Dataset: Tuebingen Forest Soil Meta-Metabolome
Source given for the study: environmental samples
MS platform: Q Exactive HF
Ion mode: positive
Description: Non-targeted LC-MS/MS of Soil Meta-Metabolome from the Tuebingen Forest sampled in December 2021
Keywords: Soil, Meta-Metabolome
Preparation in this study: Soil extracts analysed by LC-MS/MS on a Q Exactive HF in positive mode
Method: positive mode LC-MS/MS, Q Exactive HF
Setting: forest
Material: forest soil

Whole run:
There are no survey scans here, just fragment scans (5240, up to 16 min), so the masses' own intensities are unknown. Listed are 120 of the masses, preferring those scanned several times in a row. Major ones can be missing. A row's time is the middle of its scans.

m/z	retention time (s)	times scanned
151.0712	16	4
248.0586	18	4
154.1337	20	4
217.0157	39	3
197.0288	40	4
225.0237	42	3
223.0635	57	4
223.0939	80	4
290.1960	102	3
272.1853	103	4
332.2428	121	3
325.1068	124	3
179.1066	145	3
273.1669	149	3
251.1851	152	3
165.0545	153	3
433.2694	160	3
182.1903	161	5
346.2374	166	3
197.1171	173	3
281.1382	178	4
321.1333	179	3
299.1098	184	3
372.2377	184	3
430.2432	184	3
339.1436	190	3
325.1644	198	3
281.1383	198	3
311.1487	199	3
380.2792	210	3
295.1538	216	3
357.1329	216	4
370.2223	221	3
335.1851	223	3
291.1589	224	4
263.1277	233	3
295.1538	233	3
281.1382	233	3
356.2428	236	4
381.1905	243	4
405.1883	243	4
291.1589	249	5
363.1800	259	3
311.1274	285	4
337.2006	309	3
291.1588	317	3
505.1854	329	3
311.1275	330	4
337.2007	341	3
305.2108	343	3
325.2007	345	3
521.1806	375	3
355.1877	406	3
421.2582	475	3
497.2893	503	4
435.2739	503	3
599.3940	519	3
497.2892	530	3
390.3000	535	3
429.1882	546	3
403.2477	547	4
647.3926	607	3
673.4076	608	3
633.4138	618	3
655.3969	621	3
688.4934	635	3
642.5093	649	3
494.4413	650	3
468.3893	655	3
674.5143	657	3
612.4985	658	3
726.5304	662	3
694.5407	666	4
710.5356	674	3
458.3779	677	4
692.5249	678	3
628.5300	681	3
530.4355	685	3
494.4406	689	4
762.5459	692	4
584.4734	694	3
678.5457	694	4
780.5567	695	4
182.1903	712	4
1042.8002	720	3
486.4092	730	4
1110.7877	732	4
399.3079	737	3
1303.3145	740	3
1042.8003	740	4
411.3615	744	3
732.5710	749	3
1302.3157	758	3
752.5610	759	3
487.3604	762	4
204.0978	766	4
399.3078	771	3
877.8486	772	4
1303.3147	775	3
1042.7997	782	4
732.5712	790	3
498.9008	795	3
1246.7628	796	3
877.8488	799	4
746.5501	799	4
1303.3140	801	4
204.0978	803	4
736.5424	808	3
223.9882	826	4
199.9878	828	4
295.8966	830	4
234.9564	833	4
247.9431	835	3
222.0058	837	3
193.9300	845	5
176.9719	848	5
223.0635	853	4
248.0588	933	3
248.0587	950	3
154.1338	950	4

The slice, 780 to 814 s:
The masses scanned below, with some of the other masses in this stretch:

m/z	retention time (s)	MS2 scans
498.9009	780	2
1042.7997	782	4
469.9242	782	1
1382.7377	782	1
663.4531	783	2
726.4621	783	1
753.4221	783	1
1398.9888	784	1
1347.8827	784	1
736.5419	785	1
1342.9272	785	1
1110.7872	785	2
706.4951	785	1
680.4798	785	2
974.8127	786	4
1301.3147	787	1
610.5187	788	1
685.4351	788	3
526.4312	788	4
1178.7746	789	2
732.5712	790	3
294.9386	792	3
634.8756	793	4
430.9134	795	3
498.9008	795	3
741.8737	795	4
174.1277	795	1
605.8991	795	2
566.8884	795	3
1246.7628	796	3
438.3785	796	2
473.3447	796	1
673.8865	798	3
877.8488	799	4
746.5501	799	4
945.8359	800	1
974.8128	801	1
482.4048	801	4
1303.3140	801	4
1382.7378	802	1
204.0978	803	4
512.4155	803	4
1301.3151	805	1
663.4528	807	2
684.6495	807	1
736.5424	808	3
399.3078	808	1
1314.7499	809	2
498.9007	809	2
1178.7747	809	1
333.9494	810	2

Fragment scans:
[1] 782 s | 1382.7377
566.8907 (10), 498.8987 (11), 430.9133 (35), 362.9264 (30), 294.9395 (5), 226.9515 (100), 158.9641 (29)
Reads as salt cluster ion. (p = 0.69)

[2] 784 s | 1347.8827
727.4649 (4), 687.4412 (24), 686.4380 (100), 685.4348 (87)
Composition C84H126NaO8P2+; not identified further. Another ion of the same compound would help confirm this. Some main peaks are unassigned, so the spectrum may be mixed.

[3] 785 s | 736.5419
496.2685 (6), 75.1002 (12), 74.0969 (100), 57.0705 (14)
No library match. Tentative formulas, best first: C46H75NO4P+ 0.15. Small ions: 74.0969 C4H12N+.

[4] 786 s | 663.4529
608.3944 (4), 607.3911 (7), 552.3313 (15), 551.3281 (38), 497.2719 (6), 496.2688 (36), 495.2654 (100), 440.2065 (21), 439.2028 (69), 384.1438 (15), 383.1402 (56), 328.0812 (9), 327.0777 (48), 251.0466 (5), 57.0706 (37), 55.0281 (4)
Likely Tris(2,4-di-tert-butylphenyl)phosphate, CC(C)(C)c1ccc(OP(=O)(Oc2ccc(C(C)(C)C)cc2C(C)(C)C)Oc2ccc(C(C)(C)C)cc2C(C)(C)C)c(C(C)(C)C)c1 or a close isomer (C42H63O4P, [M+H]+). (p = 0.77). Likely class: Organic phosphoric acids and derivatives.
Peak formulas, by exact mass: 607.3911 C38H56O4P+ loss of C4H8; 551.3281 C34H48O4P+; 495.2654 C30H40O4P+; 439.2028 C26H32O4P+; 383.1402 C22H24O4P+; 327.0777 C18H16O4P+; 251.0466 C12H12O4P+; 57.0706 C4H9+
Ranked candidates for C42H63O4P [M+H]+: Tris(2,4-di-tert-butylphenyl)phosphate, CC(C)(C)c1ccc(OP(=O)(Oc2ccc(C(C)(C)C)cc2C(C)(C)C)Oc2ccc(C(C)(C)C)cc2C(C)(C)C)c(C(C)(C)C)c1: 45%; none of these: 55%

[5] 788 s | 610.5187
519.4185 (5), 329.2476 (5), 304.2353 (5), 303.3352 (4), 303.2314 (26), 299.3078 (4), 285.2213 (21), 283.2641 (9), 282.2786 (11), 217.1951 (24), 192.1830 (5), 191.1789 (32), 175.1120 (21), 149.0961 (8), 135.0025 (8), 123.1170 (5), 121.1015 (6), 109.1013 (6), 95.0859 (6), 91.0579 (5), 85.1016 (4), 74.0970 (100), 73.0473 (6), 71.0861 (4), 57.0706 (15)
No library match. Formula: undetermined. Small ions: 109.1013 C8H13+, 95.0859 C7H11+.

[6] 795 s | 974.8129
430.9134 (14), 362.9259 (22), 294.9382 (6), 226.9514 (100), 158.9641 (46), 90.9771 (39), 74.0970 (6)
Reads as salt cluster ion. (p = 0.88)

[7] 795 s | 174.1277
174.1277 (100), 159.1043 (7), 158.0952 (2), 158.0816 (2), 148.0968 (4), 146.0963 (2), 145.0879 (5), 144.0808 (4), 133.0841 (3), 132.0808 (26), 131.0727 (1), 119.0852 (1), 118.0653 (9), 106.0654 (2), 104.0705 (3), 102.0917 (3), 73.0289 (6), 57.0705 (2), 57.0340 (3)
Likely 2,2,4-Trimethyl-1,2-dihydroquinoline, CC1=CC(C)(C)Nc2ccccc21 (C12H15N, [M+H]+). (p = 0.74). Likely class: Quinolines and derivatives.
Peak formulas, by exact mass: 174.1277 C12H16N+ (precursor); 159.1043 C11H13N+•; 146.0963 C10H12N+ loss of C2H4; 144.0808 C10H10N+ loss of C2H6; 132.0808 C9H10N+ loss of C3H6; 119.0852 C9H11+ loss of C3H5N; 118.0653 C8H8N+ loss of C4H8; 106.0654 C7H8N+ loss of C5H8; 57.0705 C4H9+
Ranked candidates for C12H15N [M+H]+: 2,2,4-Trimethyl-1,2-dihydroquinoline, CC1=CC(C)(C)Nc2ccccc21: 74%; none of these: 26%

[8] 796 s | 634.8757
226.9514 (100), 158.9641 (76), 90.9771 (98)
Reads as salt cluster ion. (p = 0.80)

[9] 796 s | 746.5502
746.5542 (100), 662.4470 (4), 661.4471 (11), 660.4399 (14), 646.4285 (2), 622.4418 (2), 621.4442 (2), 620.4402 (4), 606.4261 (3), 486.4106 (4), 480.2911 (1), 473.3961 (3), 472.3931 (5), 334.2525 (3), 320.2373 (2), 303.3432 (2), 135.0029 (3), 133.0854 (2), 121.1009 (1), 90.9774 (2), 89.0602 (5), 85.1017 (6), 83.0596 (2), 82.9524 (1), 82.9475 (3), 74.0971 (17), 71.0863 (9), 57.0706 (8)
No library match. Formula: undetermined. Small ions: 89.0602 C4H9O2+, 85.1017 C6H13+. Commonly read as 89.0602 (polyethylene glycol unit), though other structures fit.

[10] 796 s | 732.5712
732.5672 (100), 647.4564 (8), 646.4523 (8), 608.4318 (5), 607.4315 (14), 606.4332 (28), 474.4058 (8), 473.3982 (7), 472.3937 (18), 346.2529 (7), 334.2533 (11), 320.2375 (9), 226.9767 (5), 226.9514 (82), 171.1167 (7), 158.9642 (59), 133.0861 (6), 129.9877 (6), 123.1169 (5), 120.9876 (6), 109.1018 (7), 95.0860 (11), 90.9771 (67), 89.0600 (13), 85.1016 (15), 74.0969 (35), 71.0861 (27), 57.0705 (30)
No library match. Formula: undetermined. Small ions: 123.1169 C9H15+, 95.0860 C7H11+, 89.0600 C4H9O2+, 85.1016 C6H13+, 74.0969 C4H12N+. Commonly read as 89.0600 (polyethylene glycol unit), though other structures fit.

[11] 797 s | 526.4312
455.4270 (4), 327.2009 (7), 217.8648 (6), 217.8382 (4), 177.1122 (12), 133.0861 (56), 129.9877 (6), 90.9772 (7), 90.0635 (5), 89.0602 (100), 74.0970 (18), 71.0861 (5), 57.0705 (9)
Tentative composition C27H60NO8+. (p = 0.62). Likely class: Organooxygen compounds.
Peak formulas, by exact mass: 327.2009 C14H31O8+; 71.0861 C5H11+; 57.0705 C4H9+
Ranked candidates for C27H56O8 [M+NH4]+: CCCCCCCCCCCCCOCCOCCOCCOCCOCCOCCOCCO: 24%; CC(C)CCCCCCCCCCOCCOCCOCCOCCOCCOCCOCCO: 3%; CCCCCCCCCCCC(C)OCCOCCOCCOCCOCCOCCOCCO (in silico): 3%; none of these: 70%

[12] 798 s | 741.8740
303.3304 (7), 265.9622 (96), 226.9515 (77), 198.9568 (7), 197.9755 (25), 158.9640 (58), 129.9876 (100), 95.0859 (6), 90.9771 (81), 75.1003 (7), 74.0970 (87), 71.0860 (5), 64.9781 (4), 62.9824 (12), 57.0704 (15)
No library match. Formula: undetermined. Small ions: 95.0859 C7H11+, 71.0860 C5H11+.

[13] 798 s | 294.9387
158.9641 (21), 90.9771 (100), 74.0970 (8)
Reads as salt cluster ion. (p = 0.80)

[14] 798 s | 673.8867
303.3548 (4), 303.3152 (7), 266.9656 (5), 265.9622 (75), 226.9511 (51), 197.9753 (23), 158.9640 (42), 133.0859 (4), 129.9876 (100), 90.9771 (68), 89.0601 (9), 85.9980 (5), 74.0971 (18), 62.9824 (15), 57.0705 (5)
Reads as inorganic or metal-containing ion. (p = 0.80)

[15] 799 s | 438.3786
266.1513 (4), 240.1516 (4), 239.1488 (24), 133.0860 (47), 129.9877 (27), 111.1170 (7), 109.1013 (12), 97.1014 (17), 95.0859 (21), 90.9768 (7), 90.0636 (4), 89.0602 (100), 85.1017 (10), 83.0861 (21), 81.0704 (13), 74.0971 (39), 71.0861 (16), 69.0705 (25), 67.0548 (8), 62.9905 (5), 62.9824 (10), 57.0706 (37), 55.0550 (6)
Composition C23H52NO6+; not identified further. (p = 0.95). Likely class: Organooxygen compounds. This scan alone may not settle the call.
Peak formulas, by exact mass: 239.1488 C10H23O6+; 111.1170 C8H15+; 109.1013 C8H13+; 97.1014 C7H13+; 95.0859 C7H11+; 85.1017 C6H13+; 83.0861 C6H11+; 81.0704 C6H9+; 71.0861 C5H11+; 69.0705 C5H9+; 67.0548 C5H7+; 57.0706 C4H9+; 55.0550 C4H7+

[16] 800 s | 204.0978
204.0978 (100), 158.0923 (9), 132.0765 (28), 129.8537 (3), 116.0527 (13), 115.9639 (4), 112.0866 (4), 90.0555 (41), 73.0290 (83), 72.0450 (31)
Tentative composition C7H14N3O4+. (p = 0.82).
Peak formulas, by exact mass: 204.0978 C7H14N3O4+ (precursor); 158.0923 C6H12N3O2+ loss of CH2O2; 132.0765 C4H10N3O2+ loss of C3H4O2; 112.0866 C5H10N3+ loss of C2H4O4; 90.0555 C3H8NO2+; 73.0290 C3H5O2+; 72.0450 C3H6NO+

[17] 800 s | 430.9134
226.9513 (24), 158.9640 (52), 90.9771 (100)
Reads as salt cluster ion. (p = 0.84)

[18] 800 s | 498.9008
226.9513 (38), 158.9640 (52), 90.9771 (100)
Reads as salt cluster ion. (p = 0.96)

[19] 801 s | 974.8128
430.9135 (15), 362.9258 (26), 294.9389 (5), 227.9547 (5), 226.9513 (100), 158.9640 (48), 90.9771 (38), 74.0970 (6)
Reads as salt cluster ion. (p = 0.88)

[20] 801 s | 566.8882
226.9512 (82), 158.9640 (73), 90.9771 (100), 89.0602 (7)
Reads as salt cluster ion. (p = 0.80)

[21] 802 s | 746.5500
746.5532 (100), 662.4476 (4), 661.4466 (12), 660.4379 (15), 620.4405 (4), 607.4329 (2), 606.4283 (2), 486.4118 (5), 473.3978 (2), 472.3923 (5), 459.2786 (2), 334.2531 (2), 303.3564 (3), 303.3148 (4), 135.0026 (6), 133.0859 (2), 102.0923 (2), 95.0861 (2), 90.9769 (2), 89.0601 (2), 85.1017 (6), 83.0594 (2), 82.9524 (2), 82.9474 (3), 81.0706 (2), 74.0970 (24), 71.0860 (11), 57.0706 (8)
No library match. Formula: undetermined. Small ions: 95.0861 C7H11+, 89.0601 C4H9O2+, 85.1017 C6H13+, 74.0970 C4H12N+, 71.0860 C5H11+.

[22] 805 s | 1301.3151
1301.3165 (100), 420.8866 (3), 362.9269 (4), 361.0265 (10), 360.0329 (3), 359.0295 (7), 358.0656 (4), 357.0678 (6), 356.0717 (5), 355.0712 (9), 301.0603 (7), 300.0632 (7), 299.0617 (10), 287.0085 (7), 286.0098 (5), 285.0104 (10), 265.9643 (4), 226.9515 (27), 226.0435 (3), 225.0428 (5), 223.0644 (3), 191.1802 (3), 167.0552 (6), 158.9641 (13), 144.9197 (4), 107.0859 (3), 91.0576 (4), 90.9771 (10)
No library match. Formula: undetermined. Small ions: 107.0859 C8H11+.

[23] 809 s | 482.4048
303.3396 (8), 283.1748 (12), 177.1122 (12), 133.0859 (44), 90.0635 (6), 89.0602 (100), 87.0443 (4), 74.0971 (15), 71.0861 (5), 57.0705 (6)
Ion C25H56NO7+, likely [M+NH4]+ of C25H52O7; structure open. (p = 0.92).
Peak formulas, by exact mass: 283.1748 C12H27O7+; 87.0443 C4H7O2+; 71.0861 C5H11+; 57.0705 C4H9+
Ranked candidates for C25H52O7 [M+NH4]+: CCCCCCCCCCCCCOCCOCCOCCOCCOCCOCCO: 21%; CCCCCCCCCCCC(C)OCCOCCOCCOCCOCCOCCO (in silico): 12%; CC(C)CCCCCCCCCCOCCOCCOCCOCCOCCOCCO: 3%; none of these: 64%

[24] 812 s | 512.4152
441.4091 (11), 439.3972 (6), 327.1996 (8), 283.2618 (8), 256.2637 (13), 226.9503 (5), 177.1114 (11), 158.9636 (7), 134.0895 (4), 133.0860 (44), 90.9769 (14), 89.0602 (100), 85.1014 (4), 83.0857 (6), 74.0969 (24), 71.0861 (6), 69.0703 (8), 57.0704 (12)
Composition C26H58NO8+; not identified further. (p = 0.95).
Peak formulas, by exact mass: 256.2637 C16H34NO+; 177.1114 C8H17O4+; 89.0602 C4H9O2+; 85.1014 C6H13+; 83.0857 C6H11+; 71.0861 C5H11+; 69.0703 C5H9+; 57.0704 C4H9+

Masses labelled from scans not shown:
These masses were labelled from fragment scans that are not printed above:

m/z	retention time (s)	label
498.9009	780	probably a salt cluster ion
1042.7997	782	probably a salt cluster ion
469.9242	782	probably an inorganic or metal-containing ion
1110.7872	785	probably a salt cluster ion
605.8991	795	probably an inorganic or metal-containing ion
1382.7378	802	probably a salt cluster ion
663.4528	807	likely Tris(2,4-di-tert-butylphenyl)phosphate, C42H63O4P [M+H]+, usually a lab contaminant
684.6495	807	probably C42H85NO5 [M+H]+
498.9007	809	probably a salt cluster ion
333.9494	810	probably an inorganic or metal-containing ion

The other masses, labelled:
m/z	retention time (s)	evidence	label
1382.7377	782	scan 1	probably a salt cluster ion
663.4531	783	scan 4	likely Tris(2,4-di-tert-butylphenyl)phosphate or an isomer, C42H63O4P [M+H]+, usually a lab contaminant
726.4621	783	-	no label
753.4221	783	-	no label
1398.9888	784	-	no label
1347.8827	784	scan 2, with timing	probably [2M+Na]+ of the molecule that gives 663.4531 (likely Tris(2,4-di-tert-butylphenyl)phosphate or an isomer), usually a lab contaminant
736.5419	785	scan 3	no label
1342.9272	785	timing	probably [2M+NH4]+ of the molecule that gives 663.4531 (likely Tris(2,4-di-tert-butylphenyl)phosphate or an isomer), usually a lab contaminant
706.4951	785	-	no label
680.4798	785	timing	probably [M+NH4]+ of the molecule that gives 663.4531 (likely Tris(2,4-di-tert-butylphenyl)phosphate or an isomer), usually a lab contaminant
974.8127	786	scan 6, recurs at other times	probably a salt cluster ion (perhaps background, or a peak's tail)
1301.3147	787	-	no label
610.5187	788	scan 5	no label
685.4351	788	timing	probably [M+Na]+ of the molecule that gives 663.4531 (likely Tris(2,4-di-tert-butylphenyl)phosphate or an isomer), usually a lab contaminant
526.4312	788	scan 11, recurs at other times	tentatively C27H60NO8+ (perhaps background, or a peak's tail)
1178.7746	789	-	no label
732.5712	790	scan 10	no label
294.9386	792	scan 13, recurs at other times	probably a salt cluster ion (perhaps background, or a peak's tail)
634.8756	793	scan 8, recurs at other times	probably a salt cluster ion (perhaps background, or a peak's tail)
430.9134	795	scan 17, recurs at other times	probably a salt cluster ion (perhaps background, or a peak's tail)
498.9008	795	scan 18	probably a salt cluster ion
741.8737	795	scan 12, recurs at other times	no label (perhaps background, or a peak's tail)
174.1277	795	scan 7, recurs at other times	likely 2,2,4-Trimethyl-1,2-dihydroquinoline, C12H15N [M+H]+, usually a lab contaminant (perhaps background, or a peak's tail)
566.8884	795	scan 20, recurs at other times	probably a salt cluster ion (perhaps background, or a peak's tail)
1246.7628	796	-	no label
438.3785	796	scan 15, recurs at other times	probably C23H52NO6+ (perhaps background, or a peak's tail)
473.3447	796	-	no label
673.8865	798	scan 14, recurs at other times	probably an inorganic or metal-containing ion (perhaps background, or a peak's tail)
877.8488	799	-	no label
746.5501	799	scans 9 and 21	no label
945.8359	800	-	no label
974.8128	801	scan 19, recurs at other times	probably a salt cluster ion (perhaps background, or a peak's tail)
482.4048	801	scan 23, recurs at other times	probably C25H52O7 [M+NH4]+ (perhaps background, or a peak's tail)
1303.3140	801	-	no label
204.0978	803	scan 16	tentatively C7H14N3O4+
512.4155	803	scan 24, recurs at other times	C26H58NO8+ (perhaps background, or a peak's tail)
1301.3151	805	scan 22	no label
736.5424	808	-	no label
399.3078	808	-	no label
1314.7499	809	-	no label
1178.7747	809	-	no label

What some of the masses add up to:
- At 783 s, 5 masses probably come from one molecule, likely Tris(2,4-di-tert-butylphenyl)phosphate or an isomer (C42H63O4P), usually a lab contaminant: 663.4531 [M+H]+, 685.4351 [M+Na]+, 680.4798 [M+NH4]+, 1347.8827 [2M+Na]+ and 1342.9272 [2M+NH4]+.